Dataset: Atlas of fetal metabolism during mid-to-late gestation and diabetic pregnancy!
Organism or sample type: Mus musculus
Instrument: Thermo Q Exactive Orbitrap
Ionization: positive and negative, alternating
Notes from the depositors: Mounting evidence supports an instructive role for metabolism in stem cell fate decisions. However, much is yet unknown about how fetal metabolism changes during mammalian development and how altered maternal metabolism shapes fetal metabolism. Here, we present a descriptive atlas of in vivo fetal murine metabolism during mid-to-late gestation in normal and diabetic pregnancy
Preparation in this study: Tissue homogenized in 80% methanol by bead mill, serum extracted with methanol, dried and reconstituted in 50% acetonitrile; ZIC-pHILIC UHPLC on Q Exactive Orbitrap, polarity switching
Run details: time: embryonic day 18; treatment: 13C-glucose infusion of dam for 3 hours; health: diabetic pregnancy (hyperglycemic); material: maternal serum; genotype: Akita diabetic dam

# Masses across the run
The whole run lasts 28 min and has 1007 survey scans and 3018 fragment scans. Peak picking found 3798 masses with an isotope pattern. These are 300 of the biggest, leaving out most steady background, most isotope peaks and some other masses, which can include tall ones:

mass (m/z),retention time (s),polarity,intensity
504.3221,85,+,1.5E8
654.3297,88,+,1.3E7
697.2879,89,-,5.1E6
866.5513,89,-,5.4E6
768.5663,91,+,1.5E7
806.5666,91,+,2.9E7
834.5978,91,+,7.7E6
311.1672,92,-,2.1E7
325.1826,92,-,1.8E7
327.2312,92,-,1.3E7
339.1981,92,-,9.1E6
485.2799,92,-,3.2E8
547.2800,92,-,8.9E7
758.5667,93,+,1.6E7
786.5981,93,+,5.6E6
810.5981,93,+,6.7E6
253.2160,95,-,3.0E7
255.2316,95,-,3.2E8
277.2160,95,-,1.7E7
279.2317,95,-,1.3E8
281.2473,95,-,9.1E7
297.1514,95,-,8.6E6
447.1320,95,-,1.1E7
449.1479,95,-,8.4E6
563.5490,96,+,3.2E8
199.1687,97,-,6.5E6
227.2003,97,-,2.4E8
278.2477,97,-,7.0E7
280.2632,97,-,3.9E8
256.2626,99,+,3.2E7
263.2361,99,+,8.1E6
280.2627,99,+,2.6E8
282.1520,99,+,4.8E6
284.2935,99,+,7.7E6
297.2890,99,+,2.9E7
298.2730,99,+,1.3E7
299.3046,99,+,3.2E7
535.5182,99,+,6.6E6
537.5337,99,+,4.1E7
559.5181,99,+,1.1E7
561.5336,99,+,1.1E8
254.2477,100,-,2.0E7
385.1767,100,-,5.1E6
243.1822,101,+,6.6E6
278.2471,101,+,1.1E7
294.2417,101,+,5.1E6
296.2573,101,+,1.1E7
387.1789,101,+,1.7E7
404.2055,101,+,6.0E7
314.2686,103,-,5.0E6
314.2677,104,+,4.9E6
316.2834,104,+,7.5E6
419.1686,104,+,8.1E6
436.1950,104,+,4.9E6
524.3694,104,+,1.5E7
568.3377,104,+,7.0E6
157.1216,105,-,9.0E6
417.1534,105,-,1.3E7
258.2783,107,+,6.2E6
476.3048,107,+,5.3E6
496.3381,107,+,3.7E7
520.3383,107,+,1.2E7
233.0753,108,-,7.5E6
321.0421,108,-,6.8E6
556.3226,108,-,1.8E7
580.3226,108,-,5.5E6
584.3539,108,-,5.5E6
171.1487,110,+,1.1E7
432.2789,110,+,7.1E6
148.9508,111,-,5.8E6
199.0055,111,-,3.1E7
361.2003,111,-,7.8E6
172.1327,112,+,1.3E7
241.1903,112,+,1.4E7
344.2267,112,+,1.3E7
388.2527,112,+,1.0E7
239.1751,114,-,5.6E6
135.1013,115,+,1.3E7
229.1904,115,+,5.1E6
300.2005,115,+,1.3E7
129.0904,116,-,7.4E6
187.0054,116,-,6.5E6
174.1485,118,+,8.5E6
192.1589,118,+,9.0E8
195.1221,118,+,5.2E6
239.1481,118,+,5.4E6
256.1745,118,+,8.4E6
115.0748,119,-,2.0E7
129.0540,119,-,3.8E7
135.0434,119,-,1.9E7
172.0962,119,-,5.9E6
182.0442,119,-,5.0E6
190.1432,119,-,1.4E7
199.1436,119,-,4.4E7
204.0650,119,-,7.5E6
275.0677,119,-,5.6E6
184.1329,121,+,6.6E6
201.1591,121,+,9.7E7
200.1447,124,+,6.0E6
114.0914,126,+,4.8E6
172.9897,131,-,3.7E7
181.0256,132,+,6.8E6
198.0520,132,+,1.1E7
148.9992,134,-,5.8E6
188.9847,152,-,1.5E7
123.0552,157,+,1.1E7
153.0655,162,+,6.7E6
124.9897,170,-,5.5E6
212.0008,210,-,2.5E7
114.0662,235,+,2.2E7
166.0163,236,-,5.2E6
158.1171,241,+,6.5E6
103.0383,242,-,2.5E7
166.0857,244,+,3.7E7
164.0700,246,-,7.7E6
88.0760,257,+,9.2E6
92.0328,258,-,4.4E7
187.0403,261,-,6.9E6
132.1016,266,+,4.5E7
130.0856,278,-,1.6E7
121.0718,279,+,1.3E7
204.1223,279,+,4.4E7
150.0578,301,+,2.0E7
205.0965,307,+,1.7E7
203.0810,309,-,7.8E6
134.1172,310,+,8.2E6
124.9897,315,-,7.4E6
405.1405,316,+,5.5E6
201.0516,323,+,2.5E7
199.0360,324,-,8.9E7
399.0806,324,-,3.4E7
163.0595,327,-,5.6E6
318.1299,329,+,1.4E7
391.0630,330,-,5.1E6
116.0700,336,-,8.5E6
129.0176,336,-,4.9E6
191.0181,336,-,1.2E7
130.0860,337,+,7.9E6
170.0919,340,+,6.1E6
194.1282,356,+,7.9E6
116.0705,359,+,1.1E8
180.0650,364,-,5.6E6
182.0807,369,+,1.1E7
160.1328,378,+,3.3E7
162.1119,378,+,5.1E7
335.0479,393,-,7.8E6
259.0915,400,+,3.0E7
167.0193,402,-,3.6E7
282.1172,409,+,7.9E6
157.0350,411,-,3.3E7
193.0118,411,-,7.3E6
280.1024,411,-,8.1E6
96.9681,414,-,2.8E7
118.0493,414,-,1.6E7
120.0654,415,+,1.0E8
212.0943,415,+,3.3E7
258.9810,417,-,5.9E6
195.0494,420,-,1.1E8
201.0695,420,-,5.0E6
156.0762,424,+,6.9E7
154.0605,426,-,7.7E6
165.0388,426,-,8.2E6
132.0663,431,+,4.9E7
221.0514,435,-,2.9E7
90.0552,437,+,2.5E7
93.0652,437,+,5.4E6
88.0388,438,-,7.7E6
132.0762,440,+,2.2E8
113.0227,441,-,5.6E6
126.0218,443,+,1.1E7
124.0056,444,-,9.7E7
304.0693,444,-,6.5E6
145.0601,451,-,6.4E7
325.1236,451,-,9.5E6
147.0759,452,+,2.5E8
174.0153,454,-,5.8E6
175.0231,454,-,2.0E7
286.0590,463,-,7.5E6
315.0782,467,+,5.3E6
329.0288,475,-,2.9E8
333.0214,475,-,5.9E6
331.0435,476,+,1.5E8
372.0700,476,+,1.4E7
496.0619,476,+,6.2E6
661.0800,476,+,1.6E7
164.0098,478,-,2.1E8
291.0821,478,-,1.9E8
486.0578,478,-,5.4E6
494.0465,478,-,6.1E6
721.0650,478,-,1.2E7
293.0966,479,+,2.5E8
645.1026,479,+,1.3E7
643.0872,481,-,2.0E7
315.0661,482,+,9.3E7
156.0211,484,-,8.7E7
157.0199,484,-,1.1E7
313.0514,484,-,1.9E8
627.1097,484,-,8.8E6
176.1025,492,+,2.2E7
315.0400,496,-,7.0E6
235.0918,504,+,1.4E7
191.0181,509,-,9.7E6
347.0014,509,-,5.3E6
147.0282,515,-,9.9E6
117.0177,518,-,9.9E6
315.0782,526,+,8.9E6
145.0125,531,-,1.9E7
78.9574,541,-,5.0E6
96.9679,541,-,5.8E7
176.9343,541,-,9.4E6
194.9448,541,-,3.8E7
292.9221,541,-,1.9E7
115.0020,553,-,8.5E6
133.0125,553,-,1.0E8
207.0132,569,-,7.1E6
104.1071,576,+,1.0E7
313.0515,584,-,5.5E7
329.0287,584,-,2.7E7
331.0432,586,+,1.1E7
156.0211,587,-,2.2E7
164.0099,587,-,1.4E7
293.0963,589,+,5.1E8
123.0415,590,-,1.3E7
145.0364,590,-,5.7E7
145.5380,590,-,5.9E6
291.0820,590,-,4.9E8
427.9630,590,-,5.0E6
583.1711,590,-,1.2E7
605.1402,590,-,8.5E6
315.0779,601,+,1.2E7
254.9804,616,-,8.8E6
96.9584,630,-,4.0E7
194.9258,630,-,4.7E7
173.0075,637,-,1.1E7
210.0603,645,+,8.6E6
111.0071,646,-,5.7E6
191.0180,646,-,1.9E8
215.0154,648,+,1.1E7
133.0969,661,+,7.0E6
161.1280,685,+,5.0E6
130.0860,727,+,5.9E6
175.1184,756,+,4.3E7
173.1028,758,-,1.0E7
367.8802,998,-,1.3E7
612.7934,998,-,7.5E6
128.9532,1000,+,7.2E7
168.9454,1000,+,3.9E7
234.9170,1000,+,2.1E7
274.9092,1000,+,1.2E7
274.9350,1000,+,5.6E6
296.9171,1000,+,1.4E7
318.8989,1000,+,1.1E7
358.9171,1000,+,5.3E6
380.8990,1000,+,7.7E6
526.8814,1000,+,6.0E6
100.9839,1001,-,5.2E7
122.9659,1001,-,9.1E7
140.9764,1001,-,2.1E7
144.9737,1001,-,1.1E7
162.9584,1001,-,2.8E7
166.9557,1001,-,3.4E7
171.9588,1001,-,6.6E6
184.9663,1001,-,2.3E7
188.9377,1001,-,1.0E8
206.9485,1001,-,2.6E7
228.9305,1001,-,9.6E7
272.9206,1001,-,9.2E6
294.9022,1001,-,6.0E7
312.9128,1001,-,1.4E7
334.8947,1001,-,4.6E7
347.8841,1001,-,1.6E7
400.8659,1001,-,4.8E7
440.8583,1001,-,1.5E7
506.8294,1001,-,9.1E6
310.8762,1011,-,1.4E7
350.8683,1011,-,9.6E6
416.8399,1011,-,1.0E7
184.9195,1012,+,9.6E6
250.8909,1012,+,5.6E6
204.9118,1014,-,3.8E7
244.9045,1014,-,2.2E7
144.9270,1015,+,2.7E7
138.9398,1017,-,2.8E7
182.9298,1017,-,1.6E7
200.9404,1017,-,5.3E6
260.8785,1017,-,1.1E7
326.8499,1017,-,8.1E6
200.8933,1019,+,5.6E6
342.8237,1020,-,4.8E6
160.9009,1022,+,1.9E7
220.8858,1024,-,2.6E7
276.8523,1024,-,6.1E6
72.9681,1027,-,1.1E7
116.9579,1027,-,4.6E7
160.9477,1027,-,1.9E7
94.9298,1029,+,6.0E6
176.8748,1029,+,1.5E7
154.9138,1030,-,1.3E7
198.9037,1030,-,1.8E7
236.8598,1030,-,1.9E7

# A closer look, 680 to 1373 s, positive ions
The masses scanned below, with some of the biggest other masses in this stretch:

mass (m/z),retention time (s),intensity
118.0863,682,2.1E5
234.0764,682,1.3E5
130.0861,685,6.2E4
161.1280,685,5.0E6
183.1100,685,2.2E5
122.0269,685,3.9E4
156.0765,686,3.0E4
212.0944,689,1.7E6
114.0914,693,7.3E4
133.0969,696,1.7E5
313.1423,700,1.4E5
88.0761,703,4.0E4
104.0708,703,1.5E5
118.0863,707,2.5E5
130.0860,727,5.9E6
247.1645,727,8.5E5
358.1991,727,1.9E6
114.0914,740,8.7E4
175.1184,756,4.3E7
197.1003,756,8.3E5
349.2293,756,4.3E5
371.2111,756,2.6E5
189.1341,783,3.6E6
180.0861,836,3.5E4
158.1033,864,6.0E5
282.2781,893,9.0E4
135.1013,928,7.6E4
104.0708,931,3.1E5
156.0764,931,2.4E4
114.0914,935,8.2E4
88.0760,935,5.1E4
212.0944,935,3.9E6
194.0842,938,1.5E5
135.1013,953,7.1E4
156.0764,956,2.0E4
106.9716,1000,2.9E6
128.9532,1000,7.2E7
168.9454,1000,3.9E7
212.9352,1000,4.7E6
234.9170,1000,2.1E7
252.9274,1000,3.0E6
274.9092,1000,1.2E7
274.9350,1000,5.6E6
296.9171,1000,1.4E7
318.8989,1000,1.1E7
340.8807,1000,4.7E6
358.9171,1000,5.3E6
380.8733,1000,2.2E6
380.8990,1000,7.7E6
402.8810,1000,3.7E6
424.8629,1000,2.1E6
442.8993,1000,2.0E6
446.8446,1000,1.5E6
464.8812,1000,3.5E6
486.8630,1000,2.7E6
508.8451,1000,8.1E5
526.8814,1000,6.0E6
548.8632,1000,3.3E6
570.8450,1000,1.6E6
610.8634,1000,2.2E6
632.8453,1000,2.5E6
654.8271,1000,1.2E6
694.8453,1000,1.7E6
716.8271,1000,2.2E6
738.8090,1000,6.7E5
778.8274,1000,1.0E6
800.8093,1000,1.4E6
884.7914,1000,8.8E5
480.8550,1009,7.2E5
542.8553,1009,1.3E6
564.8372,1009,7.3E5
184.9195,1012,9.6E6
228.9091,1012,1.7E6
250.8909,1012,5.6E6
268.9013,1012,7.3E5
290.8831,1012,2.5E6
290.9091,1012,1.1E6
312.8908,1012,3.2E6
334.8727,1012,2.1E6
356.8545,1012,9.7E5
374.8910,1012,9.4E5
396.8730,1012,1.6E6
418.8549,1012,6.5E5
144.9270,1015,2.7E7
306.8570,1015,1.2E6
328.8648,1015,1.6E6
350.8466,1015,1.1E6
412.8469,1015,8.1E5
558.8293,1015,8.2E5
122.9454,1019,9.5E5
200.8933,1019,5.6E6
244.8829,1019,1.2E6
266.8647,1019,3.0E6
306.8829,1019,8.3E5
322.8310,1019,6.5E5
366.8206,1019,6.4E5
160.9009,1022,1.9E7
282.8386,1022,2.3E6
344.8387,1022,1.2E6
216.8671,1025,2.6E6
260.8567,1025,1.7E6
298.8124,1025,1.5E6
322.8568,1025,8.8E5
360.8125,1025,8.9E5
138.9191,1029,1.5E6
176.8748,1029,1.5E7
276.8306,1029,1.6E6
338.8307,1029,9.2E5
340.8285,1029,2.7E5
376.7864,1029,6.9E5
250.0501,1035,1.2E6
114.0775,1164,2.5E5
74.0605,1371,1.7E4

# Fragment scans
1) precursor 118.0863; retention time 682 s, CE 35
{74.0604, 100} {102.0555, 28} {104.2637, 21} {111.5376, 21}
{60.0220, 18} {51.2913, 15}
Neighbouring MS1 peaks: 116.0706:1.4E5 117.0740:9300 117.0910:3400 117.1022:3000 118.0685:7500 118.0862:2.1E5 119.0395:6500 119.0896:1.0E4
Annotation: The ion is C5H12NO2+. Confidence 0.94.
Annotated peaks: 74.0604 C3H8NO+ (C2H4O lost); 102.0555 C4H8NO2+ (CH4 lost)

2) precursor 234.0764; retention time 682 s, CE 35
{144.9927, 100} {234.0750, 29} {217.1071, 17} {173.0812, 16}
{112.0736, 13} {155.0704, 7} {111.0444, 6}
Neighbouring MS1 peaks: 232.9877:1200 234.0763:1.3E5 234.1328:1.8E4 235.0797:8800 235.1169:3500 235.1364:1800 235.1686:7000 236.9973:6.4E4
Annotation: Tentatively C[N+](C)(CCO)CCCS(=O)(=O)[O-] (C7H17NO4S, [M+Na]+). Confidence 0.59.
Annotated peaks: 111.0444 C6H7O2+; 112.0736 C4H11NNaO+; 144.9927 C3H6NaO3S+ (C4H11NO lost); 234.0750 C7H17NNaO4S+ (precursor)
Chance of each structure for C7H17NO4S [M+Na]+: C[N+](C)(CCO)CCCS(=O)(=O)[O-] (0.59); not listed (0.41)

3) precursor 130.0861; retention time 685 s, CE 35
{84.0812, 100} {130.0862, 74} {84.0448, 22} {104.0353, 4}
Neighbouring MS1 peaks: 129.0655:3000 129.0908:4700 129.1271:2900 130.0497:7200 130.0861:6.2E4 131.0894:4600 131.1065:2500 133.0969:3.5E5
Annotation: Likely formula C6H11NO2 ([M+H]+, ion C6H12NO2+). Confidence 0.77.
Annotated peaks: 84.0448 C4H6NO+ (C2H6O lost); 84.0812 C5H10N+ (CH2O2 lost); 130.0862 C6H12NO2+ (precursor)

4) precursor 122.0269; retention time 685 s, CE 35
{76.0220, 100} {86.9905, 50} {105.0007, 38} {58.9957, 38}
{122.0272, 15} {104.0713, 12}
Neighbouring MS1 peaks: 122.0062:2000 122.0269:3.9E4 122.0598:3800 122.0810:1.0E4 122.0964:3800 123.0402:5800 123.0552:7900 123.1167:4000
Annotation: Tentatively Cysteine, NC(CS)C(=O)O (C3H7NO2S, [M+H]+). Confidence 0.57.
Annotated peaks: 58.9957 C2H3S+ (CH5NO2 lost); 76.0220 C2H6NS+ (CH2O2 lost); 86.9905 C3H3OS+ (H2O + NH3 lost); 105.0007 C3H5O2S+ (NH3 lost); 122.0272 C3H8NO2S+ (precursor)
Chance of each structure for C3H7NO2S [M+H]+: Cysteine, NC(CS)C(=O)O (0.57); not listed (0.43)

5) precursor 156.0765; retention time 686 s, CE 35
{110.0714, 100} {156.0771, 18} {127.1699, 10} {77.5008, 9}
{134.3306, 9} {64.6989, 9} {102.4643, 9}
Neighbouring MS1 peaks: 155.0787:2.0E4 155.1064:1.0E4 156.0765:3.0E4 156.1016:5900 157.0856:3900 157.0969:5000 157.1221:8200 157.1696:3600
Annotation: Likely formula C6H9N3O2 ([M+H]+, ion C6H10N3O2+). This scan alone may not settle the call. Confidence 0.72.
Annotated peaks: 110.0714 C5H8N3+ (CH2O2 lost); 156.0771 C6H10N3O2+ (precursor)
Chance of each structure for C6H9N3O2 [M+H]+: histidine, NC(Cc1c[nH]cn1)C(=O)O (0.29); not listed (0.71)

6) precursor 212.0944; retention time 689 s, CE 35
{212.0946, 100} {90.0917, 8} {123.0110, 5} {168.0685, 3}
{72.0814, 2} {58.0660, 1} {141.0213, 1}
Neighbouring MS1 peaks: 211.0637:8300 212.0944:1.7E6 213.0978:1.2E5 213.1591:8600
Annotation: The ion is C7H18NO4S+. Confidence 1.00.
Annotated peaks: 58.0660 C3H8N+; 72.0814 C4H10N+; 90.0917 C4H12NO+; 123.0110 C3H7O3S+ (C4H11NO lost); 141.0213 C3H9O4S+ (C4H9N lost); 168.0685 C5H14NO3S+ (C2H4O lost); 212.0946 C7H18NO4S+ (precursor)

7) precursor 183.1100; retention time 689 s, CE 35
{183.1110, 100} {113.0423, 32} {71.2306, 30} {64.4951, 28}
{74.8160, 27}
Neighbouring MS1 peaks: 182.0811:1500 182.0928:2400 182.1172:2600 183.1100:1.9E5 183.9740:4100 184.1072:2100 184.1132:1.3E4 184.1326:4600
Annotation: Tentative composition C7H16N2NaO2+. This scan alone may not settle the call. Much of the strong signal is not assigned to this ion.

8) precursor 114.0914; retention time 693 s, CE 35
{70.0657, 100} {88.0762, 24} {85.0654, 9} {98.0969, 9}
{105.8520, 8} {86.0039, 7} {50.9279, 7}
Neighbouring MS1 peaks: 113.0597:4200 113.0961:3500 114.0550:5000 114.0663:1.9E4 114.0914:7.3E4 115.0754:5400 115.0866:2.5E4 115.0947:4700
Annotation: Likely formula C6H11NO ([M+H]+, ion C6H12NO+). Confidence 0.80.
Annotated peaks: 70.0657 C4H8N+ (C2H4O lost); 85.0654 C5H9O+ (CH3N lost); 88.0762 C4H10NO+ (C2H2 lost)
Chance of each structure for C6H13NO2 [M+H-H2O]+: 4-(2-Hydroxyethyl)morpholine, OCCN1CCOCC1 (0.10); not listed (0.90)

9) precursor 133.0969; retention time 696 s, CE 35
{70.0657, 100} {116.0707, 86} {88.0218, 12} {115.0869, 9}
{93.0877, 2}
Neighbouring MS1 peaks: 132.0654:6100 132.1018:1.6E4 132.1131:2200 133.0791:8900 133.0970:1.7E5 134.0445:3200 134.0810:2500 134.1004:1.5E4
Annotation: Likely Ornithine, NCCCC(N)C(=O)O (C5H12N2O2, [M+H]+). Confidence 0.83.
Annotated peaks: 70.0657 C4H8N+ (CH5NO2 lost); 115.0869 C5H11N2O+ (H2O lost); 116.0707 C5H10NO2+ (NH3 lost)
Chance of each structure for C5H12N2O2 [M+H]+: Ornithine, NCCCC(N)C(=O)O (0.83); not listed (0.17)

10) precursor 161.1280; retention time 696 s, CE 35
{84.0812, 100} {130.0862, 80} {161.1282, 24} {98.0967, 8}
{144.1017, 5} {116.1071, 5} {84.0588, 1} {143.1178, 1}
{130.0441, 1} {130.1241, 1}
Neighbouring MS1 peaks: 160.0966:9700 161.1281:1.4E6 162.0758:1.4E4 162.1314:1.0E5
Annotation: C7H16N2O2, seen as [M+H]+. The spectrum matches N-Methyllysine, CNCCCCC(N)C(=O)O (MSI level 2).
Annotated peaks: 84.0812 C5H10N+ (C2H7NO2 lost); 98.0967 C6H12N+ (CH5NO2 lost); 116.1071 C6H14NO+ (CH3NO lost); 130.0862 C6H12NO2+ (CH5N lost); 143.1178 C7H15N2O+ (H2O lost); 144.1017 C7H14NO2+ (NH3 lost); 161.1282 C7H17N2O2+ (precursor)

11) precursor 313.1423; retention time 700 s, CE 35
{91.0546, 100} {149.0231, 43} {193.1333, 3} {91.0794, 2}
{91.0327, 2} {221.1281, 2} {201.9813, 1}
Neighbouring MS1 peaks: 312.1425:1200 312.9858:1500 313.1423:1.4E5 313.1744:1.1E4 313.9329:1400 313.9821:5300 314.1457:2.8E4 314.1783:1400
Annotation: Likely Benzyl butyl phthalate, CCCCOC(=O)c1ccccc1C(=O)OCc1ccccc1 or a close isomer (C19H20O4, [M+H]+). Confidence 0.86. Likely class: Benzene and substituted derivatives.
Annotated peaks: 91.0546 C7H7+; 149.0231 C8H5O3+

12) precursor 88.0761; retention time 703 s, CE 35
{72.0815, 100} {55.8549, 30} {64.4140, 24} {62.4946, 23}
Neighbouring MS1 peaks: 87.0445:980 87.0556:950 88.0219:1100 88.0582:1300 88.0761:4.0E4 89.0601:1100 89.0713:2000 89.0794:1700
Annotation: The ion is C4H10NO+. This scan alone may not settle the call.

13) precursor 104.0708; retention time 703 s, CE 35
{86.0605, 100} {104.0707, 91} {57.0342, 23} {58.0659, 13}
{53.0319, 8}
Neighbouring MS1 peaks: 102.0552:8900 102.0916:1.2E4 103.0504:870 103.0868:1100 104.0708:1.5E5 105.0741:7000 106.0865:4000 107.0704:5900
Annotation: Tentatively 3-aminoisobutanoic acid, CC(CN)C(=O)O (C4H9NO2, [M+H]+). Confidence 0.62.
Annotated peaks: 57.0342 C3H5O+ (CH5NO lost); 58.0659 C3H8N+ (CH2O2 lost); 86.0605 C4H8NO+ (H2O lost); 104.0707 C4H10NO2+ (precursor)
Chance of each structure for C4H9NO2 [M+H]+: 3-aminoisobutanoic acid, CC(CN)C(=O)O (0.62); not listed (0.38)

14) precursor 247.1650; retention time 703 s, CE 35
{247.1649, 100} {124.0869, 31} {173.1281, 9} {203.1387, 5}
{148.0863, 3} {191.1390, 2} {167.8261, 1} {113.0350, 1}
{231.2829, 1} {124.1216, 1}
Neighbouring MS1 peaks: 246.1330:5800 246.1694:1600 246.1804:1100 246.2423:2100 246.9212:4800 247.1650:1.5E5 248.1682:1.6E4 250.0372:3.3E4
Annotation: Tentative composition C12H19N6+. This scan alone may not settle the call. Confidence 0.73.
Annotated peaks: 124.0869 C6H10N3+; 148.0863 C8H10N3+ (C4H9N3 lost); 247.1649 C12H19N6+ (precursor)

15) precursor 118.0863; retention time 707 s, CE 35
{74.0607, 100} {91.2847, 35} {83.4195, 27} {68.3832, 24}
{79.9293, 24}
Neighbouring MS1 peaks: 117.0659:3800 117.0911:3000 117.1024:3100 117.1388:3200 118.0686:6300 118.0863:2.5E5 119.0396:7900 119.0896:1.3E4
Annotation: The ion is C5H12NO2+. This scan alone may not settle the call.

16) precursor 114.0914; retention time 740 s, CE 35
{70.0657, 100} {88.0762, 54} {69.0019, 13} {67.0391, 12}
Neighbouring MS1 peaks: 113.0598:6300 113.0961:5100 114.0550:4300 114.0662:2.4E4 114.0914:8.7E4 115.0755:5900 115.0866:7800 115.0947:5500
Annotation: The ion is C6H12NO+. Confidence 0.92.
Annotated peaks: 70.0657 C4H8N+ (C2H4O lost); 88.0762 C4H10NO+ (C2H2 lost)
Chance of each structure for C6H11NO [M+H]+: 2,4,5-trimethyl-2,5-dihydro-1,3-oxazole, CC1=NC(C)OC1C (0.31); not listed (0.69)

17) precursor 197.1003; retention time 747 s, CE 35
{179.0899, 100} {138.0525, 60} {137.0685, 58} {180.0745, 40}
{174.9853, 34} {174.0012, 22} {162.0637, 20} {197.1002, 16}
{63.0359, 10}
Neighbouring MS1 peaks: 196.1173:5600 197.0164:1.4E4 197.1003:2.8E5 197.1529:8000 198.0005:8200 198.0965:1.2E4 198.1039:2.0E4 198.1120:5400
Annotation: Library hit: Arginine; C6H14N4O2; [M+Na]+; N=C(N)NCCCC(N)C(=O)O.
Annotated peaks: 137.0685 C5H10N2NaO+ (CH4N2O lost); 138.0525 C5H9NNaO2+ (CH5N3 lost); 179.0899 C6H12N4NaO+ (H2O lost); 180.0745 C6H11N3NaO2+ (NH3 lost); 197.1002 C6H14N4NaO2+ (precursor)

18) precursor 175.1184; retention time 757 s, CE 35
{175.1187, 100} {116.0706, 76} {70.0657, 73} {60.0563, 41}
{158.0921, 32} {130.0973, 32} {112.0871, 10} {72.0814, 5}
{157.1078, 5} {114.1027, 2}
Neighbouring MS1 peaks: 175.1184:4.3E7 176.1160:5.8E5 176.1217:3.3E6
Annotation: Appears at about the same time as scan 17, and together they fit one molecule, C6H14N4O2, as [M+Na]+ there and [M+H]+ here. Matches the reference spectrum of Arginine. Formula C6H14N4O2, ion [M+H]+, structure N=C(N)NCCCC(N)C(=O)O.
Annotated peaks: 70.0657 C4H8N+; 72.0814 C4H10N+; 112.0871 C5H10N3+ (CH5NO2 lost); 114.1027 C5H12N3+ (CH3NO2 lost); 116.0706 C5H10NO2+ (CH5N3 lost); 130.0973 C5H12N3O+ (CH3NO lost); 157.1078 C6H13N4O+ (H2O lost); 158.0921 C6H12N3O2+ (NH3 lost); 175.1187 C6H15N4O2+ (precursor)

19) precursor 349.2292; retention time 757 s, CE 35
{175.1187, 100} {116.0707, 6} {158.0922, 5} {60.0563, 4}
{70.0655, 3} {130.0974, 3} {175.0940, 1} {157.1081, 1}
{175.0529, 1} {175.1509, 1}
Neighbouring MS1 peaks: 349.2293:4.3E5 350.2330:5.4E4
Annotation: Comes out with scan 17, and together they fit one molecule, C6H14N4O2, as [M+Na]+ there and [2M+H]+ here. That would make the ion C12H29N8O4+.
Annotated peaks: 116.0707 C5H10NO2+; 158.0922 C6H12N3O2+; 175.1187 C6H15N4O2+

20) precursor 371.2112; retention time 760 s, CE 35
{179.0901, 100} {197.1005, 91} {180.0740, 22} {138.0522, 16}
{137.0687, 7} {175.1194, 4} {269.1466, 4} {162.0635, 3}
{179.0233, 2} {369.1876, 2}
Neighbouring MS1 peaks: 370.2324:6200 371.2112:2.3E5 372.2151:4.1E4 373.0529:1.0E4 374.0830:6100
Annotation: This mass peaks at the same time as that of scan 17, and together they fit one molecule, C6H14N4O2, as [M+Na]+ there and [2M+Na]+ here. That would make the ion C12H28N8NaO4+.
Annotated peaks: 137.0687 C5H10N2NaO+

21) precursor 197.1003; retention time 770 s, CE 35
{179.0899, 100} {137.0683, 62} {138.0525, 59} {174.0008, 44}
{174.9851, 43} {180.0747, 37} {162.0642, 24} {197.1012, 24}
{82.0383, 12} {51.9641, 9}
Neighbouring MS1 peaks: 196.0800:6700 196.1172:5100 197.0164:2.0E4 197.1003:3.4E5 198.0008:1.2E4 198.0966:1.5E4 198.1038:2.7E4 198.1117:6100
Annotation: C6H14N4O2, [M+Na]+: Arginine or an isomer (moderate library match). NC(=N)NCCCC(N)C(=O)O.
Annotated peaks: 137.0683 C5H10N2NaO+ (CH4N2O lost); 138.0525 C5H9NNaO2+ (CH5N3 lost); 179.0899 C6H12N4NaO+ (H2O lost); 180.0747 C6H11N3NaO2+ (NH3 lost); 197.1012 C6H14N4NaO2+ (precursor)

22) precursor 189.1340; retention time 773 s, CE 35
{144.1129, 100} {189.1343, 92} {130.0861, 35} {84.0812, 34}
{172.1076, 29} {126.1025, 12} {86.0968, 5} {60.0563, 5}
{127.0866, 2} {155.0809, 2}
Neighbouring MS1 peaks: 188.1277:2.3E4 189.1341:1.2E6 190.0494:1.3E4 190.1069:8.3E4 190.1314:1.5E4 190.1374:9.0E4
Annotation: C7H16N4O2, seen as [M+H]+. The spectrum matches Homoarginine, N=C(N)NCCCCC(N)C(=O)O (MSI level 2). Isomers are not excluded.
Annotated peaks: 84.0812 C5H10N+; 86.0968 C5H12N+; 126.1025 C6H12N3+ (CH5NO2 lost); 127.0866 C6H11N2O+ (CH6N2O lost); 130.0861 C6H12NO2+ (CH5N3 lost); 144.1129 C6H14N3O+ (CH3NO lost); 172.1076 C7H14N3O2+ (NH3 lost); 189.1343 C7H17N4O2+ (precursor)

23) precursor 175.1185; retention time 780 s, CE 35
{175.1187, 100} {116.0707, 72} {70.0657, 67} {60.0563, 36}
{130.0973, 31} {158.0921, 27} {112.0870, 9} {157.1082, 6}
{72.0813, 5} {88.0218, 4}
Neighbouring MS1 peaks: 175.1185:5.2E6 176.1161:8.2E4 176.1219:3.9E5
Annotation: This mass peaks at the same time as that of scan 17, and together they fit one molecule, C6H14N4O2, as [M+Na]+ there and [M+H]+ here. C6H14N4O2, seen as [M+H]+. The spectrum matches Arginine, N=C(N)NCCCC(N)C(=O)O (MSI level 2).
Annotated peaks: 70.0657 C4H8N+; 72.0813 C4H10N+; 112.0870 C5H10N3+ (CH5NO2 lost); 116.0707 C5H10NO2+ (CH5N3 lost); 130.0973 C5H12N3O+ (CH3NO lost); 157.1082 C6H13N4O+ (H2O lost); 158.0921 C6H12N3O2+ (NH3 lost); 175.1187 C6H15N4O2+ (precursor)

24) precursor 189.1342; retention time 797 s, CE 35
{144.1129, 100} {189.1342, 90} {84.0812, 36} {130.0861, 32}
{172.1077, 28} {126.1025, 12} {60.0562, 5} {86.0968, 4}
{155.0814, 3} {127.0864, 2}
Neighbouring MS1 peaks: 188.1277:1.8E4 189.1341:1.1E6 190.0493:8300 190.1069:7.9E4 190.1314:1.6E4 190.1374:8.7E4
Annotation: Putatively Homoarginine (C7H16N4O2, [M+H]+): N=C(N)NCCCCC(N)C(=O)O.
Annotated peaks: 84.0812 C5H10N+; 86.0968 C5H12N+; 126.1025 C6H12N3+ (CH5NO2 lost); 127.0864 C6H11N2O+ (CH6N2O lost); 130.0861 C6H12NO2+ (CH5N3 lost); 144.1129 C6H14N3O+ (CH3NO lost); 172.1077 C7H14N3O2+ (NH3 lost); 189.1342 C7H17N4O2+ (precursor)

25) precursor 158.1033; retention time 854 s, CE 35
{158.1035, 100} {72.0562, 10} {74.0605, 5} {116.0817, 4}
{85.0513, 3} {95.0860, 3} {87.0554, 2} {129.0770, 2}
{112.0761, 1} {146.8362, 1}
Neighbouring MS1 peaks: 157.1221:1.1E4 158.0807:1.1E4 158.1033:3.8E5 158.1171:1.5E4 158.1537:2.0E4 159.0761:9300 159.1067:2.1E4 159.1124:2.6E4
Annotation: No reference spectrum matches. Tentative formulas, best first: C5H12N5O+, score 0.25. Small ions: 87.0554 C3H7N2O+.

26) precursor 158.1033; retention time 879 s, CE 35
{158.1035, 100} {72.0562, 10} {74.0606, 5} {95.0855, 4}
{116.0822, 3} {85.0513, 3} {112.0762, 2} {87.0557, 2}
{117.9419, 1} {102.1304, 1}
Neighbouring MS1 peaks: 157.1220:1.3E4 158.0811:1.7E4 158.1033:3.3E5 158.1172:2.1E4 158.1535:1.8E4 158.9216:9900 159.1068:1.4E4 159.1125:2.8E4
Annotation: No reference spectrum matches. No confident formula. Small ions: 87.0557 C3H7N2O+.

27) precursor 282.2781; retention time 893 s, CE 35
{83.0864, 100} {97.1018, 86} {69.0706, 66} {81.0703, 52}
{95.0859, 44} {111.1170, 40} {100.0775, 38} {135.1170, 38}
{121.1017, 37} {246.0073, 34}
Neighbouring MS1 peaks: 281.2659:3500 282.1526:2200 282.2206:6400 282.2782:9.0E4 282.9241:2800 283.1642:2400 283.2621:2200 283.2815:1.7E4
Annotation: The ion is C18H36NO+. Confidence 1.00.
Annotated peaks: 69.0706 C5H9+; 81.0703 C6H9+; 83.0864 C6H11+; 95.0859 C7H11+; 97.1018 C7H13+; 111.1170 C8H15+; 121.1017 C9H13+; 135.1170 C10H15+

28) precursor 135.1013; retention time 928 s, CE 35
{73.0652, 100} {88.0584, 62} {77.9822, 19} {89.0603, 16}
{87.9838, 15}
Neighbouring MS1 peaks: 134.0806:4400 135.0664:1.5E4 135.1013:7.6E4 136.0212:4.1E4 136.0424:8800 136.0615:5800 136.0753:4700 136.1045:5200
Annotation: Likely formula C6H14O3 ([M+H]+, ion C6H15O3+).

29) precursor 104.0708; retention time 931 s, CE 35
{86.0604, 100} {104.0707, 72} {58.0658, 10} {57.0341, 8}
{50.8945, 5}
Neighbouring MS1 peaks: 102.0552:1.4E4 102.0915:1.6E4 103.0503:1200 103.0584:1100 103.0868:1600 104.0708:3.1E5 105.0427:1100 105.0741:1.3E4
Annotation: Tentatively 3-aminoisobutanoic acid, CC(CN)C(=O)O (C4H9NO2, [M+H]+). Confidence 0.62.
Annotated peaks: 57.0341 C3H5O+ (CH5NO lost); 58.0658 C3H8N+ (CH2O2 lost); 86.0604 C4H8NO+ (H2O lost); 104.0707 C4H10NO2+ (precursor)
Chance of each structure for C4H9NO2 [M+H]+: 3-aminoisobutanoic acid, CC(CN)C(=O)O (0.62); not listed (0.38)

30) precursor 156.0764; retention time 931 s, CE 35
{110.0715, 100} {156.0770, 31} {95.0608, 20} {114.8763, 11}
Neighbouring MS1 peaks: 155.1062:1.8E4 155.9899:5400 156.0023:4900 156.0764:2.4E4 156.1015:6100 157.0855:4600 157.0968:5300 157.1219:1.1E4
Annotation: Likely formula C6H9N3O2 ([M+H]+, ion C6H10N3O2+). Confidence 0.73.
Annotated peaks: 95.0608 C5H7N2+ (CH3NO2 lost); 110.0715 C5H8N3+ (CH2O2 lost); 156.0770 C6H10N3O2+ (precursor)
Chance of each structure for C6H9N3O2 [M+H]+: histidine, NC(Cc1c[nH]cn1)C(=O)O (0.32); 3-Imidazolyl-alanine, NC(Cc1ncc[nH]1)C(=O)O (0.09); Cc1ncc(N)n1CC(=O)O (in silico) (0.04); not listed (0.55)

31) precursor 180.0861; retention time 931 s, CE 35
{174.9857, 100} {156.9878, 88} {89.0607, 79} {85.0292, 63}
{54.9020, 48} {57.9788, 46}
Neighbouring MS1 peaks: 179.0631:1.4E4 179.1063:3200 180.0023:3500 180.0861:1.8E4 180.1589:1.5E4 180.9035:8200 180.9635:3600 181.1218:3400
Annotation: Tentative composition C6H14NO5+. This scan alone may not settle the call. Much of the strong signal is not assigned to this ion. The spectrum may be mixed.

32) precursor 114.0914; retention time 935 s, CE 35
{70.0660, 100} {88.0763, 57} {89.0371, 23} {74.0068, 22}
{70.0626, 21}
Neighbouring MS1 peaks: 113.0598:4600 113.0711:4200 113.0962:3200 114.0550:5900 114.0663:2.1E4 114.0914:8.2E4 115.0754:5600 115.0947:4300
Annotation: The ion is C6H12NO+. Confidence 0.94.
Annotated peaks: 70.0660 C4H8N+ (C2H4O lost); 88.0763 C4H10NO+ (C2H2 lost)
Chance of each structure for C6H13NO2 [M+H-H2O]+: 4-(2-Hydroxyethyl)morpholine, OCCN1CCOCC1 (0.26); not listed (0.74)

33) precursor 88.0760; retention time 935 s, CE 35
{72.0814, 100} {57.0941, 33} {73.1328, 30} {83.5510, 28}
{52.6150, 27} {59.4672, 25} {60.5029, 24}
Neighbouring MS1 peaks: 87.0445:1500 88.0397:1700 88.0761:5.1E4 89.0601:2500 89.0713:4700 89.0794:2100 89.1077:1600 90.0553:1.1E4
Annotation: The ion is C4H10NO+. This scan alone may not settle the call. Much of the strong signal is not assigned to this ion.

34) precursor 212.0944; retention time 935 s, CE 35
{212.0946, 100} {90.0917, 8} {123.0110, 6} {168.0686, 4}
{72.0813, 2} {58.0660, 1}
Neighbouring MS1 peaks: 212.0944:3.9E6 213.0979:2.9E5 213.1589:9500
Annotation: The ion is C7H18NO4S+. Confidence 1.00. Likely class: Organic sulfonic acids and derivatives.
Annotated peaks: 58.0660 C3H8N+; 72.0813 C4H10N+; 90.0917 C4H12NO+; 123.0110 C3H7O3S+ (C4H11NO lost); 168.0686 C5H14NO3S+ (C2H4O lost); 212.0946 C7H18NO4S+ (precursor)

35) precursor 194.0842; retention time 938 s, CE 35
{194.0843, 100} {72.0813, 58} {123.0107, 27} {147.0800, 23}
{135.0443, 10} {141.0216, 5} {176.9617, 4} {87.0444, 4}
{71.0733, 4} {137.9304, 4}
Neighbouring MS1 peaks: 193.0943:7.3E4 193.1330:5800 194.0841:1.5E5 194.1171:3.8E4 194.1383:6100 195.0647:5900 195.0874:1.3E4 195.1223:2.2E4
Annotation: Tentative composition C7H16NO3S+. Confidence 0.77.
Annotated peaks: 72.0813 C4H10N+; 87.0444 C4H7O2+; 123.0107 C3H7O3S+ (C4H9N lost); 194.0843 C7H16NO3S+ (precursor)

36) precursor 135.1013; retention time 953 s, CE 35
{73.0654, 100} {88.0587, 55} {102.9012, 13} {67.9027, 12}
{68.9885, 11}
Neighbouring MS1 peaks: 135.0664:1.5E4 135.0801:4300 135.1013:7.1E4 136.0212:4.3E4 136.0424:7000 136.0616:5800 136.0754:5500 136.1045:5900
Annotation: The ion is C6H15O3+. Confidence 0.99.
Annotated peaks: 73.0654 C4H9O+ (C2H6O2 lost)

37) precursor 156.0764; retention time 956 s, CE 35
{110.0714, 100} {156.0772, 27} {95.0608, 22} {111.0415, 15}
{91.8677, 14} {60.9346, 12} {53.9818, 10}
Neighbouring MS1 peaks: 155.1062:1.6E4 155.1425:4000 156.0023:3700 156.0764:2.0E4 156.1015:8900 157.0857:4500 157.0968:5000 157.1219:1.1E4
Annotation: Likely formula C6H9N3O2 ([M+H]+, ion C6H10N3O2+). Confidence 0.95.
Annotated peaks: 95.0608 C5H7N2+ (CH3NO2 lost); 110.0714 C5H8N3+ (CH2O2 lost); 156.0772 C6H10N3O2+ (precursor)
Chance of each structure for C6H9N3O2 [M+H]+: histidine, NC(Cc1c[nH]cn1)C(=O)O (0.48); 2-amino-1,3-diazabicyclo[3.2.0]hept-2-ene-7-carboxylic acid, NC1=NCC2CC(C(=O)O)N12 (0.06); Cc1ncc(N)n1CC(=O)O (in silico) (0.04); not listed (0.42)

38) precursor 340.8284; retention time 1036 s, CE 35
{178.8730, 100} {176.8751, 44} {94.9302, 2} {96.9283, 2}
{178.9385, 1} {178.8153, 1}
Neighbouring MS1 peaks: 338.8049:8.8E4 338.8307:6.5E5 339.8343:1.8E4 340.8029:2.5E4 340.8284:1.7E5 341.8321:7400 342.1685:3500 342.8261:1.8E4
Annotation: Likely inorganic or metal-containing ion. Confidence 0.80.

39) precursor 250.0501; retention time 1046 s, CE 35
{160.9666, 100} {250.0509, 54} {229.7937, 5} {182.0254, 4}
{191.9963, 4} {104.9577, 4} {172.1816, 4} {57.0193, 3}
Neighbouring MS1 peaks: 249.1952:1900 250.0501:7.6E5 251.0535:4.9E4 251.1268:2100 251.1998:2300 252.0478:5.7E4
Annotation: The ion is C7H17KNO4S+. This ion alone may not settle the call. Confidence 0.94.
Annotated peaks: 160.9666 C3H6KO3S+ (C4H11NO lost); 250.0509 C7H17KNO4S+ (precursor)

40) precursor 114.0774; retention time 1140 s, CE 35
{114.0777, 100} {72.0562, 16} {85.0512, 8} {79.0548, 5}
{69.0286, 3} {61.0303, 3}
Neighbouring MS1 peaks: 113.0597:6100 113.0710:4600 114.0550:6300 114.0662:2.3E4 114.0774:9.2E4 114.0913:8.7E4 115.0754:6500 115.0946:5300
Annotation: Likely formula C3H7N5 ([M+H]+, ion C3H8N5+). Confidence 0.79. The spectrum may be mixed.

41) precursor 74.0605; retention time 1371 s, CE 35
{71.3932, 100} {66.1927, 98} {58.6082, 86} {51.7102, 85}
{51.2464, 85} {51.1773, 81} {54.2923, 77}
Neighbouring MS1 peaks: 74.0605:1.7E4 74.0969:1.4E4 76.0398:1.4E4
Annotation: Tentative composition C3H8NO+. May be an in-source fragment. Much of the strong signal is not assigned to this ion.

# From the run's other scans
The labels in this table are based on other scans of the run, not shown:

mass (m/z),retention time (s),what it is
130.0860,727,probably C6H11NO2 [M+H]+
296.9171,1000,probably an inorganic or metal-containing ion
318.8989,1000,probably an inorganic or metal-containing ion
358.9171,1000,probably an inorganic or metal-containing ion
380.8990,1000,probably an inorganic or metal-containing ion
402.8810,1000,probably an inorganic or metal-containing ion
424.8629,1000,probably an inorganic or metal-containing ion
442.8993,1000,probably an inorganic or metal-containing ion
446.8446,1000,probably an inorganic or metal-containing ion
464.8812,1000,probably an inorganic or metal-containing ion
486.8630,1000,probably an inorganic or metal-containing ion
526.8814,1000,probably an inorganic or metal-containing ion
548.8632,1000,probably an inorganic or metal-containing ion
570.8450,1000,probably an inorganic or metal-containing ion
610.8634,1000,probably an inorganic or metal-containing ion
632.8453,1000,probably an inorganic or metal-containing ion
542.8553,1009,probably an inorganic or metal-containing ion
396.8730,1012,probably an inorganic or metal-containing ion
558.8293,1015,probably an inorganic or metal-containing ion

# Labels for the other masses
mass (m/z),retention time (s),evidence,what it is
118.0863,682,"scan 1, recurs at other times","C5H12NO2+ (perhaps background, or a peak's tail)"
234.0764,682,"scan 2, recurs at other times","tentatively C[N+](C)(CCO)CCCS(=O)(=O)[O-], C7H17NO4S [M+Na]+, usually a lab contaminant (perhaps background, or a peak's tail)"
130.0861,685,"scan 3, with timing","C6H12NO2+, probably an in-source fragment of the molecule that gives 161.1280 (putatively N-Methyllysine)"
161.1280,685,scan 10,"putatively N-Methyllysine, C7H16N2O2 [M+H]+"
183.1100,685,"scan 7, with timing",probably [M+Na]+ of the molecule that gives 161.1280 (putatively N-Methyllysine)
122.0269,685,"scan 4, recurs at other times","tentatively Cysteine, C3H7NO2S [M+H]+ (perhaps background, or a peak's tail)"
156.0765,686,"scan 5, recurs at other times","probably C6H9N3O2 [M+H]+ (perhaps background, or a peak's tail)"
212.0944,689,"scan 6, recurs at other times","C7H18NO4S+ (perhaps background, or a peak's tail)"
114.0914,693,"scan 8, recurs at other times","probably C6H11NO [M+H]+ (perhaps background, or a peak's tail)"
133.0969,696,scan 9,"likely Ornithine, C5H12N2O2 [M+H]+"
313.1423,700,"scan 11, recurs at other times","likely Benzyl butyl phthalate or an isomer, C19H20O4 [M+H]+, usually a lab contaminant (perhaps background, or a peak's tail)"
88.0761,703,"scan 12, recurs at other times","probably C4H10NO+ (perhaps background, or a peak's tail)"
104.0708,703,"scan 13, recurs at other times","tentatively 3-aminoisobutanoic acid, C4H9NO2 [M+H]+ (perhaps background, or a peak's tail)"
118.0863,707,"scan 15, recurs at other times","probably C5H12NO2+ (perhaps background, or a peak's tail)"
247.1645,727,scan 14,tentatively C12H19N6+
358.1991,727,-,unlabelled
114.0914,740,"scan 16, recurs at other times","C6H12NO+ (perhaps background, or a peak's tail)"
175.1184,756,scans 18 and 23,"putatively Arginine, C6H14N4O2 [M+H]+"
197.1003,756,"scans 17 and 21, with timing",probably [M+Na]+ of the molecule that gives 175.1184 (putatively Arginine)
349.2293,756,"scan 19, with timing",probably [2M+H]+ of the molecule that gives 175.1184 (putatively Arginine)
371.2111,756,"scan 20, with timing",probably [2M+Na]+ of the molecule that gives 175.1184 (putatively Arginine)
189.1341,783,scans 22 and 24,"putatively Homoarginine, C7H16N4O2 [M+H]+"
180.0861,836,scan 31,tentatively C6H14NO5+ (the spectrum may be mixed)
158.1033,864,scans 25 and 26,unlabelled
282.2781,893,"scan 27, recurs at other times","C18H36NO+ (perhaps background, or a peak's tail)"
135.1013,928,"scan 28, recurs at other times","probably C6H14O3 [M+H]+ (perhaps background, or a peak's tail)"
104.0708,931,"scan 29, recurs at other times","tentatively 3-aminoisobutanoic acid, C4H9NO2 [M+H]+ (perhaps background, or a peak's tail)"
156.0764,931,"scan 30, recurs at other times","probably C6H9N3O2 [M+H]+ (perhaps background, or a peak's tail)"
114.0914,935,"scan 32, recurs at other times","C6H12NO+ (perhaps background, or a peak's tail)"
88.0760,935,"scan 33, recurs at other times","probably C4H10NO+ (the spectrum may be mixed) (perhaps background, or a peak's tail)"
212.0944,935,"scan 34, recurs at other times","C7H18NO4S+ (perhaps background, or a peak's tail)"
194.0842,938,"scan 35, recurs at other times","tentatively C7H16NO3S+ (perhaps background, or a peak's tail)"
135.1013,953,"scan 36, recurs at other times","C6H15O3+ (perhaps background, or a peak's tail)"
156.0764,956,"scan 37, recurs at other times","probably C6H9N3O2 [M+H]+ (perhaps background, or a peak's tail)"
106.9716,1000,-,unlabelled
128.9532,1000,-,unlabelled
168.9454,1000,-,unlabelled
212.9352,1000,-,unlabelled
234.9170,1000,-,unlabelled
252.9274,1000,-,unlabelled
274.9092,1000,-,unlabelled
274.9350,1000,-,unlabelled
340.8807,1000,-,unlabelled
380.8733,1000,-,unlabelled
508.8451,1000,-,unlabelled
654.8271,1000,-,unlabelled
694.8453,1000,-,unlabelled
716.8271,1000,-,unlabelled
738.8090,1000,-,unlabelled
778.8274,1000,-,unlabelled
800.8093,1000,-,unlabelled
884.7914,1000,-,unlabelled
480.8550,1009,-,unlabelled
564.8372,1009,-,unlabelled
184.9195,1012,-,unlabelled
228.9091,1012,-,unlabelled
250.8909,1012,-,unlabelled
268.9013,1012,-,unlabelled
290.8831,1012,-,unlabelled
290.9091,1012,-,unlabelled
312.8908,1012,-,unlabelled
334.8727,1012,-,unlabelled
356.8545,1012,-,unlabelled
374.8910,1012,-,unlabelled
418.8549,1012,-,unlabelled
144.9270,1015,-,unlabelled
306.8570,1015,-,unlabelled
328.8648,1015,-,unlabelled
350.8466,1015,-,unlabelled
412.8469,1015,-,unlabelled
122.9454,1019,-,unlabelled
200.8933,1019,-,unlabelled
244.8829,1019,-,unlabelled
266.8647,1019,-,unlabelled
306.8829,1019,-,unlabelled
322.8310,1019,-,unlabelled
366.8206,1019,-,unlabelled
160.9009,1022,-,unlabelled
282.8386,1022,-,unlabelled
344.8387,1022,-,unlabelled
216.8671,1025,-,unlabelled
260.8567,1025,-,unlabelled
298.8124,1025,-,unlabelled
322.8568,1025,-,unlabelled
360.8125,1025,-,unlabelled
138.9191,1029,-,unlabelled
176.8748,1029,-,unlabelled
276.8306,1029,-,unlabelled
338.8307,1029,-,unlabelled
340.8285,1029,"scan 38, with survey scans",probably an isotope peak of 338.8307
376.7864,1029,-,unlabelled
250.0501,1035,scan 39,probably C7H17KNO4S+
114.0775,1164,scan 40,probably C3H7N5 [M+H]+ (the spectrum may be mixed)
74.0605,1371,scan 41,tentatively C3H8NO+ (the spectrum may be mixed)

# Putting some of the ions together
- At 685 s, 3 masses probably come from one molecule, putatively N-Methyllysine (C7H16N2O2): 161.1280 [M+H]+, 183.1100 [M+Na]+ and 130.0861 fragment.
- At 756 s, 4 masses probably come from one molecule, putatively Arginine (C6H14N4O2): 175.1184 [M+H]+, 197.1003 [M+Na]+, 349.2293 [2M+H]+ and 371.2111 [2M+Na]+.